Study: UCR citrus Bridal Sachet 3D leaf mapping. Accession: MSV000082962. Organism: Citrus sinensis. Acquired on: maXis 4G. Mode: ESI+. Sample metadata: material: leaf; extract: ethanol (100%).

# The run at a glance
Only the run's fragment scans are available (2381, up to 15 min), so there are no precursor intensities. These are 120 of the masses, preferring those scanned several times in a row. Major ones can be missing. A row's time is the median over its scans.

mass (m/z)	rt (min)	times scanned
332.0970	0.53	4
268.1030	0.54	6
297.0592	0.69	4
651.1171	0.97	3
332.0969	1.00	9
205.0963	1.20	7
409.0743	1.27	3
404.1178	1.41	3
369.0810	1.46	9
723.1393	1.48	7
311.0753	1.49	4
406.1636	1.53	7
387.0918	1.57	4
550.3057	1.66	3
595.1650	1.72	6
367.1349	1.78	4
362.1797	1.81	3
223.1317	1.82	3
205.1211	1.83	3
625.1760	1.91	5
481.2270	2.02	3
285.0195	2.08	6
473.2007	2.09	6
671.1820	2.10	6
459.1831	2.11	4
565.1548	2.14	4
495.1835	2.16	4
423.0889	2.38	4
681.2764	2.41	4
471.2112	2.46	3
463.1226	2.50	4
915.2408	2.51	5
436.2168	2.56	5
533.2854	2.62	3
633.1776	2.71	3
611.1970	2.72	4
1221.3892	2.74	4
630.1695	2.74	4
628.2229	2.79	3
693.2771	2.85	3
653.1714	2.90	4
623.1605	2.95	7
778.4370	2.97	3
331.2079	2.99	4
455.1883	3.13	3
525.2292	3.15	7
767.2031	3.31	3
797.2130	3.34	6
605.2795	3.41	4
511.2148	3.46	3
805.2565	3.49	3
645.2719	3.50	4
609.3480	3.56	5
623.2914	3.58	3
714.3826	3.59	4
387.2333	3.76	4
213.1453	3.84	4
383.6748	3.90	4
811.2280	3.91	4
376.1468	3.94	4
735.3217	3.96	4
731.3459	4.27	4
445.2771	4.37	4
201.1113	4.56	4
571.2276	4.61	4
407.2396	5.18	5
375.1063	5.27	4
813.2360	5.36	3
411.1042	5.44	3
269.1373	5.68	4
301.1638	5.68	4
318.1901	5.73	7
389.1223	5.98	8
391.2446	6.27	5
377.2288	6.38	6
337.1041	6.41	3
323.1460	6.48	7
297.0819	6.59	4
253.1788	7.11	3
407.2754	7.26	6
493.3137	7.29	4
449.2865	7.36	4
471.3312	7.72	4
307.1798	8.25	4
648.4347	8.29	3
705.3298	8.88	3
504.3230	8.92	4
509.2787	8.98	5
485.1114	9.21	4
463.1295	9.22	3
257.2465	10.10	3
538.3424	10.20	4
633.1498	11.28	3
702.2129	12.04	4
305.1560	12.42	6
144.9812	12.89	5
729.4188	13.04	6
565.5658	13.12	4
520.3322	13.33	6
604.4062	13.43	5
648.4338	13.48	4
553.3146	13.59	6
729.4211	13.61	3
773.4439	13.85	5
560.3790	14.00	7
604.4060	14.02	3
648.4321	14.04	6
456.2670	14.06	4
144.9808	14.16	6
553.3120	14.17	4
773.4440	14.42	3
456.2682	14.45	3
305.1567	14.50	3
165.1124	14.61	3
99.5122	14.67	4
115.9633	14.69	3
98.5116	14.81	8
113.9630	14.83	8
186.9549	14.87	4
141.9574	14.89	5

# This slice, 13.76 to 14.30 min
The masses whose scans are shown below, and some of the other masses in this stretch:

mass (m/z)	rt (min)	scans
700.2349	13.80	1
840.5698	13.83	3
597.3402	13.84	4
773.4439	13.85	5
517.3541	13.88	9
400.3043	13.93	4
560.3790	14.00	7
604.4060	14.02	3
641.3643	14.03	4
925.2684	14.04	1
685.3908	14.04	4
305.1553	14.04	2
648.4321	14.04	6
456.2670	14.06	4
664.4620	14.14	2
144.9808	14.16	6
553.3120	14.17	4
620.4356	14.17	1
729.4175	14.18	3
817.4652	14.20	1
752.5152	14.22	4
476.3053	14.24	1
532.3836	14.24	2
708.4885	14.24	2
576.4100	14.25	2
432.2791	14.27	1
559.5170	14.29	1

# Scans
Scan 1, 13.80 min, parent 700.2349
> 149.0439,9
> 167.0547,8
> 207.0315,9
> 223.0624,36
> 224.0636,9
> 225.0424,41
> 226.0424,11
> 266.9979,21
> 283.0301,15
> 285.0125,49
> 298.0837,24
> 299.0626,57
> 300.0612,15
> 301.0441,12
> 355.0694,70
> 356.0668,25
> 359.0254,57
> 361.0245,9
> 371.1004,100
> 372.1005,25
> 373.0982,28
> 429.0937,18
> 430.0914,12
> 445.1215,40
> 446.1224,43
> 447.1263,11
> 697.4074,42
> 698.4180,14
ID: Likely siloxane background ion. This scan alone may not settle the call.

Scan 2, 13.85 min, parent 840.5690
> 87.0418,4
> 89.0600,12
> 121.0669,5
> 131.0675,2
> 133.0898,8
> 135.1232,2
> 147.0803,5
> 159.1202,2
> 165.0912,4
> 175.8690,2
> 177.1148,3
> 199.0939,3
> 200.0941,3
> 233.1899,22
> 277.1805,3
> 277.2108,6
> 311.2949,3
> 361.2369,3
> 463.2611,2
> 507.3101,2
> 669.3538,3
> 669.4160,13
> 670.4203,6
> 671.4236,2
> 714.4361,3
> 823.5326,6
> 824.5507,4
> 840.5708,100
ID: [M+NH4]+ of C42H78O15; a weak lead is Triton X-100.14, CC(C)(C)CC(C)(C)c1ccc(OCCOCCOCCOCCOCCOCCOCCOCCOCCOCCOCCOCCOCCOCCO)cc1 or something close to it. This scan alone may not settle the call.
Chance of each structure for C42H78O15 [M+NH4]+:
  Triton X-100.14, CC(C)(C)CC(C)(C)c1ccc(OCCOCCOCCOCCOCCOCCOCCOCCOCCOCCOCCOCCOCCOCCO)cc1 0.31
  CCCCCCCCc1ccc(OCCOCCOCCOCCOCCOCCOCCOCCOCCOCCOCCOCCOCCOCCO)cc1 0.10
  other 0.59
Assigned peaks:
  m/z 89.0600 C4H9O2+
  m/z 147.0803 C10H11O+
  m/z 165.0912 C10H13O2+
  m/z 199.0939 C10H15O4+
  m/z 233.1899 C16H25O+
  m/z 277.1805 C17H25O3+
  m/z 311.2949 C20H39O2+
  m/z 361.2369 C22H33O4+
  m/z 507.3101 C25H47O10+
  m/z 823.5326 C42H79O15+ (NH3 lost)
  m/z 840.5708 C42H82NO15+ (precursor)

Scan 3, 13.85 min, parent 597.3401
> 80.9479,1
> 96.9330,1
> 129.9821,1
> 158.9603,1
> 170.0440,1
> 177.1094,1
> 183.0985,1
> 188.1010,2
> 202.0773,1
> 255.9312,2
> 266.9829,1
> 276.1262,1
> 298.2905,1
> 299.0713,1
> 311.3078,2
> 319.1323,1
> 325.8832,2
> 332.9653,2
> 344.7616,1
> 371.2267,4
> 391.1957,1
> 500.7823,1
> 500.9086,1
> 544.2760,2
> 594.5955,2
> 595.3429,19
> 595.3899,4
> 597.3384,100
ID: Ion formula C30H54KO9+; adduct and structure open. This ion alone may not settle the call.

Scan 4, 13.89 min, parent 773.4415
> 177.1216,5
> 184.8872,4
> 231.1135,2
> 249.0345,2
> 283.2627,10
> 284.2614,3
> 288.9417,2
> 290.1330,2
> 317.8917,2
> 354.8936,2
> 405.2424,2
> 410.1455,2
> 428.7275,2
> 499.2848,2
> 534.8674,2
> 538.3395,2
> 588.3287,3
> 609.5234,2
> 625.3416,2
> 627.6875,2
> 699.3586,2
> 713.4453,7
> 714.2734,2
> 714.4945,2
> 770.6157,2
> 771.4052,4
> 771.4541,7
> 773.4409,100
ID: Ion formula probably C41H66NaO12+. This scan alone may not settle the call.

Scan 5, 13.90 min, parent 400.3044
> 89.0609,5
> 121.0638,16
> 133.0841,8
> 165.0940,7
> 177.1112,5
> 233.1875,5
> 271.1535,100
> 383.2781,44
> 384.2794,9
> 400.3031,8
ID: [M+NH4]+ of C22H38O5; best candidate, uncertain: Triton X-45(n=4), CC(C)(C)CC(C)(C)c1ccc(OCCOCCOCCOCCO)cc1. Likely class: Benzene and substituted derivatives.
Chance of each structure for C22H38O5 [M+NH4]+:
  Triton X-45(n=4), CC(C)(C)CC(C)(C)c1ccc(OCCOCCOCCOCCO)cc1 0.67
  CCCCCC(C)(C)c1ccc(OCCOCCOCCOCCO)cc1 0.03
  other 0.30
Assigned peaks:
  m/z 121.0638 C8H9O+
  m/z 271.1535 C14H23O5+ (C8H19N lost)
  m/z 383.2781 C22H39O5+ (NH3 lost)
  m/z 400.3031 C22H42NO5+ (precursor)

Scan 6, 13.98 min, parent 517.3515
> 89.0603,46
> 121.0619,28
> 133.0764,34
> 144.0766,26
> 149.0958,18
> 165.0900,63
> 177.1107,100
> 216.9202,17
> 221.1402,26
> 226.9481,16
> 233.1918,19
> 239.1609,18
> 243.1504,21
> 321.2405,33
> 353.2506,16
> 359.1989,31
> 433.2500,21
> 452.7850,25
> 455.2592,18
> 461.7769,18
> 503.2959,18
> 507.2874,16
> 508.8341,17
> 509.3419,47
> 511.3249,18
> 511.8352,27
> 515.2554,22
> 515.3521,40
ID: Ion formula probably C28H51O8+. The selected precursor is its M+2 isotope peak.

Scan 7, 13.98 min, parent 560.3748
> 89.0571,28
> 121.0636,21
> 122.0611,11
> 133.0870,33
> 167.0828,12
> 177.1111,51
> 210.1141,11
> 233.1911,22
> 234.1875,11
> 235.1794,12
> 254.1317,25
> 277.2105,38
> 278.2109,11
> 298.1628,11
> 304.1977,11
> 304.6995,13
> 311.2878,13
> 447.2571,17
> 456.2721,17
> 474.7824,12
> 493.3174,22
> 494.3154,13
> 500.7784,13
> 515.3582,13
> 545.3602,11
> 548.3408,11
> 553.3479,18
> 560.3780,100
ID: Ion formula probably C29H54NO9+. The call may need more than this one scan.

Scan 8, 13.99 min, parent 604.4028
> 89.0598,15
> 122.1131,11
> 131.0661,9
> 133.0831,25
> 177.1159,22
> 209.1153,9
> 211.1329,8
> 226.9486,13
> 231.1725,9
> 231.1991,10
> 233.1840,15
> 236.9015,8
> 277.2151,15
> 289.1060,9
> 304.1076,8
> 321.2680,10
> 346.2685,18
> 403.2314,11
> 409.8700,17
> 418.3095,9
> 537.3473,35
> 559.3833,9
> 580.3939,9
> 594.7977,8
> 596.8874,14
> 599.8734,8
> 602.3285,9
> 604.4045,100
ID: Ion formula probably C28H62NO10S+. The call may need more than this one scan.

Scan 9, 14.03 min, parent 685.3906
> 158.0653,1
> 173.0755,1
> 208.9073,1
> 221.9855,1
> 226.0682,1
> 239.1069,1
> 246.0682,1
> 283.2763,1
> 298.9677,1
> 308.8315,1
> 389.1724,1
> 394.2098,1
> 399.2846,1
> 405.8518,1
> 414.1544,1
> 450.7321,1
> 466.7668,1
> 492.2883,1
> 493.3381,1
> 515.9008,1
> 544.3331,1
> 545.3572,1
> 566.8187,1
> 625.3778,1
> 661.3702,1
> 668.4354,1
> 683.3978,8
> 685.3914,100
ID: Ion formula C34H62KO11+; adduct and structure open. This ion alone may not settle the call.

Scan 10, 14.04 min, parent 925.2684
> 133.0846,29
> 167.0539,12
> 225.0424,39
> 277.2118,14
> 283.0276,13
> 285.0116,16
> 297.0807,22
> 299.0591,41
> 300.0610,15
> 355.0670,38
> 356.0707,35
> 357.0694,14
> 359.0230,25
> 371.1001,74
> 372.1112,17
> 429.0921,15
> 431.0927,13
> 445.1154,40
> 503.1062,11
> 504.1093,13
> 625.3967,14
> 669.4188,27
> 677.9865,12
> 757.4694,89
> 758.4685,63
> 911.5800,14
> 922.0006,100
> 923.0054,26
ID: Likely siloxane background ion. This scan alone may not settle the call.

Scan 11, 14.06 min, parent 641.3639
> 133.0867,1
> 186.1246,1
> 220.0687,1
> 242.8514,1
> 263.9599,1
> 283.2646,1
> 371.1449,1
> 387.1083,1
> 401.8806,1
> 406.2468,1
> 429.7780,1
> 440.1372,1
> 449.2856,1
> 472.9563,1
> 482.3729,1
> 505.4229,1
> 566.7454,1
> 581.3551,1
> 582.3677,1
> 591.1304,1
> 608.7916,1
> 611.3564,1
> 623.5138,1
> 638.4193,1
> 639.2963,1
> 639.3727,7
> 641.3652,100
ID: Ion formula C32H58KO10+; adduct and structure open. This ion alone may not settle the call.

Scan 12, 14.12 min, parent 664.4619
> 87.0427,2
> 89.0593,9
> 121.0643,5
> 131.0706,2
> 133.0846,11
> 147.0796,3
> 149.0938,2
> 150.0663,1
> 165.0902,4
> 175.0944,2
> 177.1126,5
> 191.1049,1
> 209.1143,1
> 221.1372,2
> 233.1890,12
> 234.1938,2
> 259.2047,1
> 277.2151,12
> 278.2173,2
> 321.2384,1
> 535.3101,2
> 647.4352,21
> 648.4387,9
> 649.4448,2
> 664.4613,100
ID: [M+NH4]+ of C34H62O11; best candidate, uncertain: Oxtoxynol-10, CC(C)(C)CC(C)(C)c1ccc(OCCOCCOCCOCCOCCOCCOCCOCCOCCOCCO)cc1. Likely class: Benzene and substituted derivatives.
Chance of each structure for C34H62O11 [M+NH4]+:
  Oxtoxynol-10, CC(C)(C)CC(C)(C)c1ccc(OCCOCCOCCOCCOCCOCCOCCOCCOCCOCCO)cc1 0.60
  CCCCCCCCc1ccc(OCCOCCOCCOCCOCCOCCOCCOCCOCCOCCO)cc1 0.10
  CCCCCC(C)(C)c1ccc(OCCOCCOCCOCCOCCOCCOCCOCCOCCOCCO)cc1 0.04
  other 0.26
Assigned peaks:
  m/z 87.0427 C4H7O2+
  m/z 89.0593 C4H9O2+
  m/z 121.0643 C8H9O+
  m/z 131.0706 C6H11O3+
  m/z 133.0846 C6H13O3+
  m/z 147.0796 C10H11O+
  m/z 165.0902 C10H13O2+
  m/z 175.0944 C8H15O4+
  m/z 177.1126 C8H17O4+
  m/z 191.1049 C12H15O2+
  m/z 221.1372 C10H21O5+
  m/z 233.1890 C16H25O+
  m/z 259.2047 C18H27O+
  m/z 277.2151 C18H29O2+
  m/z 321.2384 C20H33O3+
  m/z 535.3101 C26H47O11+ (C8H19N lost)
  m/z 647.4352 C34H63O11+ (NH3 lost)
  m/z 664.4613 C34H66NO11+ (precursor)

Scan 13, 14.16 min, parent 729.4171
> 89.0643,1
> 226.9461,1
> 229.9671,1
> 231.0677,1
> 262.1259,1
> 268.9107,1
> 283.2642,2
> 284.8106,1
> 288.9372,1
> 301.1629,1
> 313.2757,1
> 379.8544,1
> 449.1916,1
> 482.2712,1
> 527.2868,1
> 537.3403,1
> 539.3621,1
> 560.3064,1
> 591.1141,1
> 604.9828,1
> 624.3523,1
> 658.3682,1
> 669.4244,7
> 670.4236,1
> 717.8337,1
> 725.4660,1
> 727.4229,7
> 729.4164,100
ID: Ion formula C36H66KO12+; adduct and structure open. This ion alone may not settle the call.

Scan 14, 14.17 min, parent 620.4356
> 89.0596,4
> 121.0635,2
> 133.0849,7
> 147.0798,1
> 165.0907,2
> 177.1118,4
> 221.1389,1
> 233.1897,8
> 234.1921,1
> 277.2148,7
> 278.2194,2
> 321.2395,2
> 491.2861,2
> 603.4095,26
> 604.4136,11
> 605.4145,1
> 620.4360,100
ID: [M+NH4]+ of C32H58O10; best candidate, uncertain: Igepal CA, CC(C)(C)CC(C)(C)c1ccc(OCCOCCOCCOCCOCCOCCOCCOCCOCCO)cc1. Likely class: Benzene and substituted derivatives.
Chance of each structure for C32H58O10 [M+NH4]+:
  Igepal CA, CC(C)(C)CC(C)(C)c1ccc(OCCOCCOCCOCCOCCOCCOCCOCCOCCO)cc1 0.60
  CCCCCCCCc1ccc(OCCOCCOCCOCCOCCOCCOCCOCCOCCO)cc1 0.13
  other 0.27
Assigned peaks:
  m/z 89.0596 C4H9O2+
  m/z 121.0635 C8H9O+
  m/z 133.0849 C6H13O3+
  m/z 147.0798 C10H11O+
  m/z 165.0907 C10H13O2+
  m/z 177.1118 C8H17O4+
  m/z 221.1389 C10H21O5+
  m/z 233.1897 C16H25O+
  m/z 277.2148 C18H29O2+
  m/z 321.2395 C20H33O3+
  m/z 491.2861 C24H43O10+ (C8H19N lost)
  m/z 603.4095 C32H59O10+ (NH3 lost)
  m/z 620.4360 C32H62NO10+ (precursor)

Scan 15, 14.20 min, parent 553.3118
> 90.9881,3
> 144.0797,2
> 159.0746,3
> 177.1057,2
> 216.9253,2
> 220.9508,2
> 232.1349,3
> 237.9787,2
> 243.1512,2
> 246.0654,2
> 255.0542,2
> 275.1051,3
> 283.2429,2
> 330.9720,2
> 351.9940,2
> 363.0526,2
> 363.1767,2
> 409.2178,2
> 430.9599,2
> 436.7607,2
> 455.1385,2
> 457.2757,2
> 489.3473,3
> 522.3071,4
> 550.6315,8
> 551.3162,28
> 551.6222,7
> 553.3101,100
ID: Ion formula C28H50KO8+; adduct and structure open. This ion alone may not settle the call.

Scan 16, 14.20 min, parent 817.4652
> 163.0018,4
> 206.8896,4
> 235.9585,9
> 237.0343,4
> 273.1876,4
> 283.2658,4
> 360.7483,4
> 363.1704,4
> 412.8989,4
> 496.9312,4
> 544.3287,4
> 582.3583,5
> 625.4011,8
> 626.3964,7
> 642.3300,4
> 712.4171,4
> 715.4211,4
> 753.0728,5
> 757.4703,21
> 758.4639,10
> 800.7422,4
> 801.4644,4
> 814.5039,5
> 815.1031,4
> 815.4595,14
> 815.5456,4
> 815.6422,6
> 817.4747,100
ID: Ion formula probably C40H74KO14+. This ion alone may not settle the call.

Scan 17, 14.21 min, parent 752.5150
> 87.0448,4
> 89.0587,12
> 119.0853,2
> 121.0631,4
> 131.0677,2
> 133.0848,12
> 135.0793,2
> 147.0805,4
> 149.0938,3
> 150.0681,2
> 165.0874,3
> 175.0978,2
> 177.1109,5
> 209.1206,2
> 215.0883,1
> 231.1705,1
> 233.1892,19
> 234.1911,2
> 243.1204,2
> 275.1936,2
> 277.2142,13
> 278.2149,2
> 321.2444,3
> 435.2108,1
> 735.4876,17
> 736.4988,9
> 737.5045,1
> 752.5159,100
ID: [M+NH4]+ of C38H70O13; a weak lead is CC(C)(C)CC(C)(C)c1ccc(OCCOCCOCCOCCOCCOCCOCCOCCOCCOCCOCCOCCO)cc1 or something close to it.
Chance of each structure for C38H70O13 [M+NH4]+:
  CC(C)(C)CC(C)(C)c1ccc(OCCOCCOCCOCCOCCOCCOCCOCCOCCOCCOCCOCCO)cc1 0.46
  CCCCCCCCc1ccc(OCCOCCOCCOCCOCCOCCOCCOCCOCCOCCOCCOCCO)cc1 0.12
  other 0.42
Assigned peaks:
  m/z 87.0448 C4H7O2+
  m/z 89.0587 C4H9O2+
  m/z 119.0853 C9H11+
  m/z 121.0631 C8H9O+
  m/z 133.0848 C6H13O3+
  m/z 135.0793 C9H11O+
  m/z 147.0805 C10H11O+
  m/z 177.1109 C8H17O4+
  m/z 233.1892 C16H25O+
  m/z 243.1204 C12H19O5+
  m/z 277.2142 C18H29O2+
  m/z 735.4876 C38H71O13+ (NH3 lost)

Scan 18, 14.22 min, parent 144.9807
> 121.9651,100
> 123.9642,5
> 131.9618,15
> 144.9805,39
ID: Likely inorganic or metal-containing ion.

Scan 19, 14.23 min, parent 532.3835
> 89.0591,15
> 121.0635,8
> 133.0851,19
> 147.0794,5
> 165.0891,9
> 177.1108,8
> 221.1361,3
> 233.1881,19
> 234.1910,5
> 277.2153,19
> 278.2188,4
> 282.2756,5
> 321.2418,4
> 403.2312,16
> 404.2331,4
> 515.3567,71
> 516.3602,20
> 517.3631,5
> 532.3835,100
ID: [M+NH4]+ of C28H50O8, probably CC(C)(C)CC(C)(C)c1ccc(OCCOCCOCCOCCOCCOCCOCCO)cc1. Likely class: Benzene and substituted derivatives.
Chance of each structure for C28H50O8 [M+NH4]+:
  CC(C)(C)CC(C)(C)c1ccc(OCCOCCOCCOCCOCCOCCOCCO)cc1 0.76
  CCCCCC(C)(C)c1ccc(OCCOCCOCCOCCOCCOCCOCCO)cc1 0.04
  other 0.20
Assigned peaks:
  m/z 121.0635 C8H9O+
  m/z 147.0794 C10H11O+
  m/z 165.0891 C10H13O2+
  m/z 233.1881 C16H25O+
  m/z 277.2153 C18H29O2+
  m/z 282.2756 C18H36NO+
  m/z 403.2312 C20H35O8+ (C8H19N lost)
  m/z 515.3567 C28H51O8+ (NH3 lost)
  m/z 532.3835 C28H54NO8+ (precursor)

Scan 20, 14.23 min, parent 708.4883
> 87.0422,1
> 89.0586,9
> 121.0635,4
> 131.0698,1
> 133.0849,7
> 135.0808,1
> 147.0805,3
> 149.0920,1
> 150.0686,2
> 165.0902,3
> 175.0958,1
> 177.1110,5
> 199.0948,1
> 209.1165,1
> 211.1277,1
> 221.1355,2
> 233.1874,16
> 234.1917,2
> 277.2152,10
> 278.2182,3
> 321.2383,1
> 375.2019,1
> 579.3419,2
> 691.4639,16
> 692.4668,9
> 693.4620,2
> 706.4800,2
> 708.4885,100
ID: [M+NH4]+ of C36H66O12; best candidate, uncertain: Octoxynol-11, CC(C)(C)CC(C)(C)c1ccc(OCCOCCOCCOCCOCCOCCOCCOCCOCCOCCOCCO)cc1.
Chance of each structure for C36H66O12 [M+NH4]+:
  Octoxynol-11, CC(C)(C)CC(C)(C)c1ccc(OCCOCCOCCOCCOCCOCCOCCOCCOCCOCCOCCO)cc1 0.51
  CCCCCCCCc1ccc(OCCOCCOCCOCCOCCOCCOCCOCCOCCOCCOCCO)cc1 0.11
  other 0.38
Assigned peaks:
  m/z 87.0422 C4H7O2+
  m/z 89.0586 C4H9O2+
  m/z 121.0635 C8H9O+
  m/z 131.0698 C6H11O3+
  m/z 133.0849 C6H13O3+
  m/z 135.0808 C9H11O+
  m/z 147.0805 C10H11O+
  m/z 165.0902 C10H13O2+
  m/z 175.0958 C8H15O4+
  m/z 177.1110 C8H17O4+
  m/z 199.0948 C10H15O4+
  m/z 209.1165 C12H17O3+
  m/z 221.1355 C10H21O5+
  m/z 233.1874 C16H25O+
  m/z 277.2152 C18H29O2+
  m/z 321.2383 C20H33O3+
  m/z 375.2019 C18H31O8+
  m/z 691.4639 C36H67O12+ (NH3 lost)
  m/z 708.4885 C36H70NO12+ (precursor)

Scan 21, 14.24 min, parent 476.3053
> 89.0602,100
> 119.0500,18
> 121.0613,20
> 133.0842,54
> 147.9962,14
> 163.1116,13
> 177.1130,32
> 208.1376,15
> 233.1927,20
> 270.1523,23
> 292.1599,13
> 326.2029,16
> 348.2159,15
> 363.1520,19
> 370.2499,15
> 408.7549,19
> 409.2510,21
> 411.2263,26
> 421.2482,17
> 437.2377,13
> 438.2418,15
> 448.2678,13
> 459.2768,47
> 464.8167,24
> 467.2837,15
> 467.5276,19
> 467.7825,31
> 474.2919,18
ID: Ion formula probably C20H46NO11+.

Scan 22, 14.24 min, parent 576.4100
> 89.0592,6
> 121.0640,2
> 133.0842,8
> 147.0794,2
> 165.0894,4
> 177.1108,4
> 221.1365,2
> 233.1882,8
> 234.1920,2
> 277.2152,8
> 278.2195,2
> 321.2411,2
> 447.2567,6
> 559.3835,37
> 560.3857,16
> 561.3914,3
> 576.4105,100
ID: [M+NH4]+ of C30H54O9, probably Anapoe-X-114, CC(C)(C)CC(C)(C)c1ccc(OCCOCCOCCOCCOCCOCCOCCOCCO)cc1. Likely class: Benzene and substituted derivatives.
Chance of each structure for C30H54O9 [M+NH4]+:
  Anapoe-X-114, CC(C)(C)CC(C)(C)c1ccc(OCCOCCOCCOCCOCCOCCOCCOCCO)cc1 0.75
  CCCCCCCCc1ccc(OCCOCCOCCOCCOCCOCCOCCOCCO)cc1 0.04
  other 0.21
Assigned peaks:
  m/z 89.0592 C4H9O2+
  m/z 121.0640 C8H9O+
  m/z 133.0842 C6H13O3+
  m/z 147.0794 C10H11O+
  m/z 165.0894 C10H13O2+
  m/z 177.1108 C8H17O4+
  m/z 221.1365 C10H21O5+
  m/z 233.1882 C16H25O+
  m/z 277.2152 C18H29O2+
  m/z 447.2567 C22H39O9+ (C8H19N lost)
  m/z 559.3835 C30H55O9+ (NH3 lost)
  m/z 576.4105 C30H58NO9+ (precursor)

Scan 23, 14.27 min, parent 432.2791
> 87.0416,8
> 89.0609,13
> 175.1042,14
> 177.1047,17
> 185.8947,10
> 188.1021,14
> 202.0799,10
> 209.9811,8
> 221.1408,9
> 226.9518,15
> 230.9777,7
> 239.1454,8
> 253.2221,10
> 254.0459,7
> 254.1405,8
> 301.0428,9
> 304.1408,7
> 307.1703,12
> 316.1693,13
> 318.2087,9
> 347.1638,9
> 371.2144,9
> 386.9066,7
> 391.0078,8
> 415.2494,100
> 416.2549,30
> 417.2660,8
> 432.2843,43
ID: Neutral losses: NH3 to 415.2494. By mass alone: 89.0609 C4H9O2+. Formula: undetermined. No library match.

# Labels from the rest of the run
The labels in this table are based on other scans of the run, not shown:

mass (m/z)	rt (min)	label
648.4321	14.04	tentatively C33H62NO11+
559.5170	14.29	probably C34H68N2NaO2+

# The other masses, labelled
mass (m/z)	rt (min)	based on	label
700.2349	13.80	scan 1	probably a siloxane background ion
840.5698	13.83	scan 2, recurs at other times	tentatively Triton X-100.14 or an isomer, C42H78O15 [M+NH4]+, usually a lab contaminant (perhaps background, or a peak's tail)
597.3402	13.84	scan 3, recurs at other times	probably C30H54KO9+ (perhaps background, or a peak's tail)
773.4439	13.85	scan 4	tentatively C41H66NaO12+
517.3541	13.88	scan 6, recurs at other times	perhaps an isotope peak of C28H51O8+ (perhaps background, or a peak's tail)
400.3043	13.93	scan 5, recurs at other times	tentatively Triton X-45(n=4), C22H38O5 [M+NH4]+, usually a lab contaminant (perhaps background, or a peak's tail)
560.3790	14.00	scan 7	tentatively C29H54NO9+
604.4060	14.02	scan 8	tentatively C28H62NO10S+
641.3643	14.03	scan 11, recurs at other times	probably C32H58KO10+ (perhaps background, or a peak's tail)
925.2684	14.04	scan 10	probably a siloxane background ion
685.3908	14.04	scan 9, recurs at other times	probably C34H62KO11+ (perhaps background, or a peak's tail)
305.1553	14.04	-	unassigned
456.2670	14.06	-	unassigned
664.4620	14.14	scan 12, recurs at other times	tentatively Oxtoxynol-10, C34H62O11 [M+NH4]+, usually a lab contaminant (perhaps background, or a peak's tail)
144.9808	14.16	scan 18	probably an inorganic or metal-containing ion
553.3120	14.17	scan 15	probably C28H50KO8+
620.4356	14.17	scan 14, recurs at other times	tentatively Igepal CA, C32H58O10 [M+NH4]+, usually a lab contaminant (perhaps background, or a peak's tail)
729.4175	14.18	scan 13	probably C36H66KO12+
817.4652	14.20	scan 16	tentatively C40H74KO14+
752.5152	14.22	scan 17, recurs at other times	tentatively CC(C)(C)CC(C)(C)c1ccc(OCCOCCOCCOCCOCCOCCOCCOCCOCCOCCOCCOCCO)cc1 or an isomer, C38H70O13 [M+NH4]+, usually a lab contaminant (perhaps background, or a peak's tail)
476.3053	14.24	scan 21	tentatively C20H46NO11+
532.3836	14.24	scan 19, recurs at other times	likely CC(C)(C)CC(C)(C)c1ccc(OCCOCCOCCOCCOCCOCCOCCO)cc1, C28H50O8 [M+NH4]+, usually a lab contaminant (perhaps background, or a peak's tail)
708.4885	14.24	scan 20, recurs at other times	tentatively Octoxynol-11, C36H66O12 [M+NH4]+, usually a lab contaminant (perhaps background, or a peak's tail)
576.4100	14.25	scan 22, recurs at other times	likely Anapoe-X-114, C30H54O9 [M+NH4]+, usually a lab contaminant (perhaps background, or a peak's tail)
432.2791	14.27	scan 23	unassigned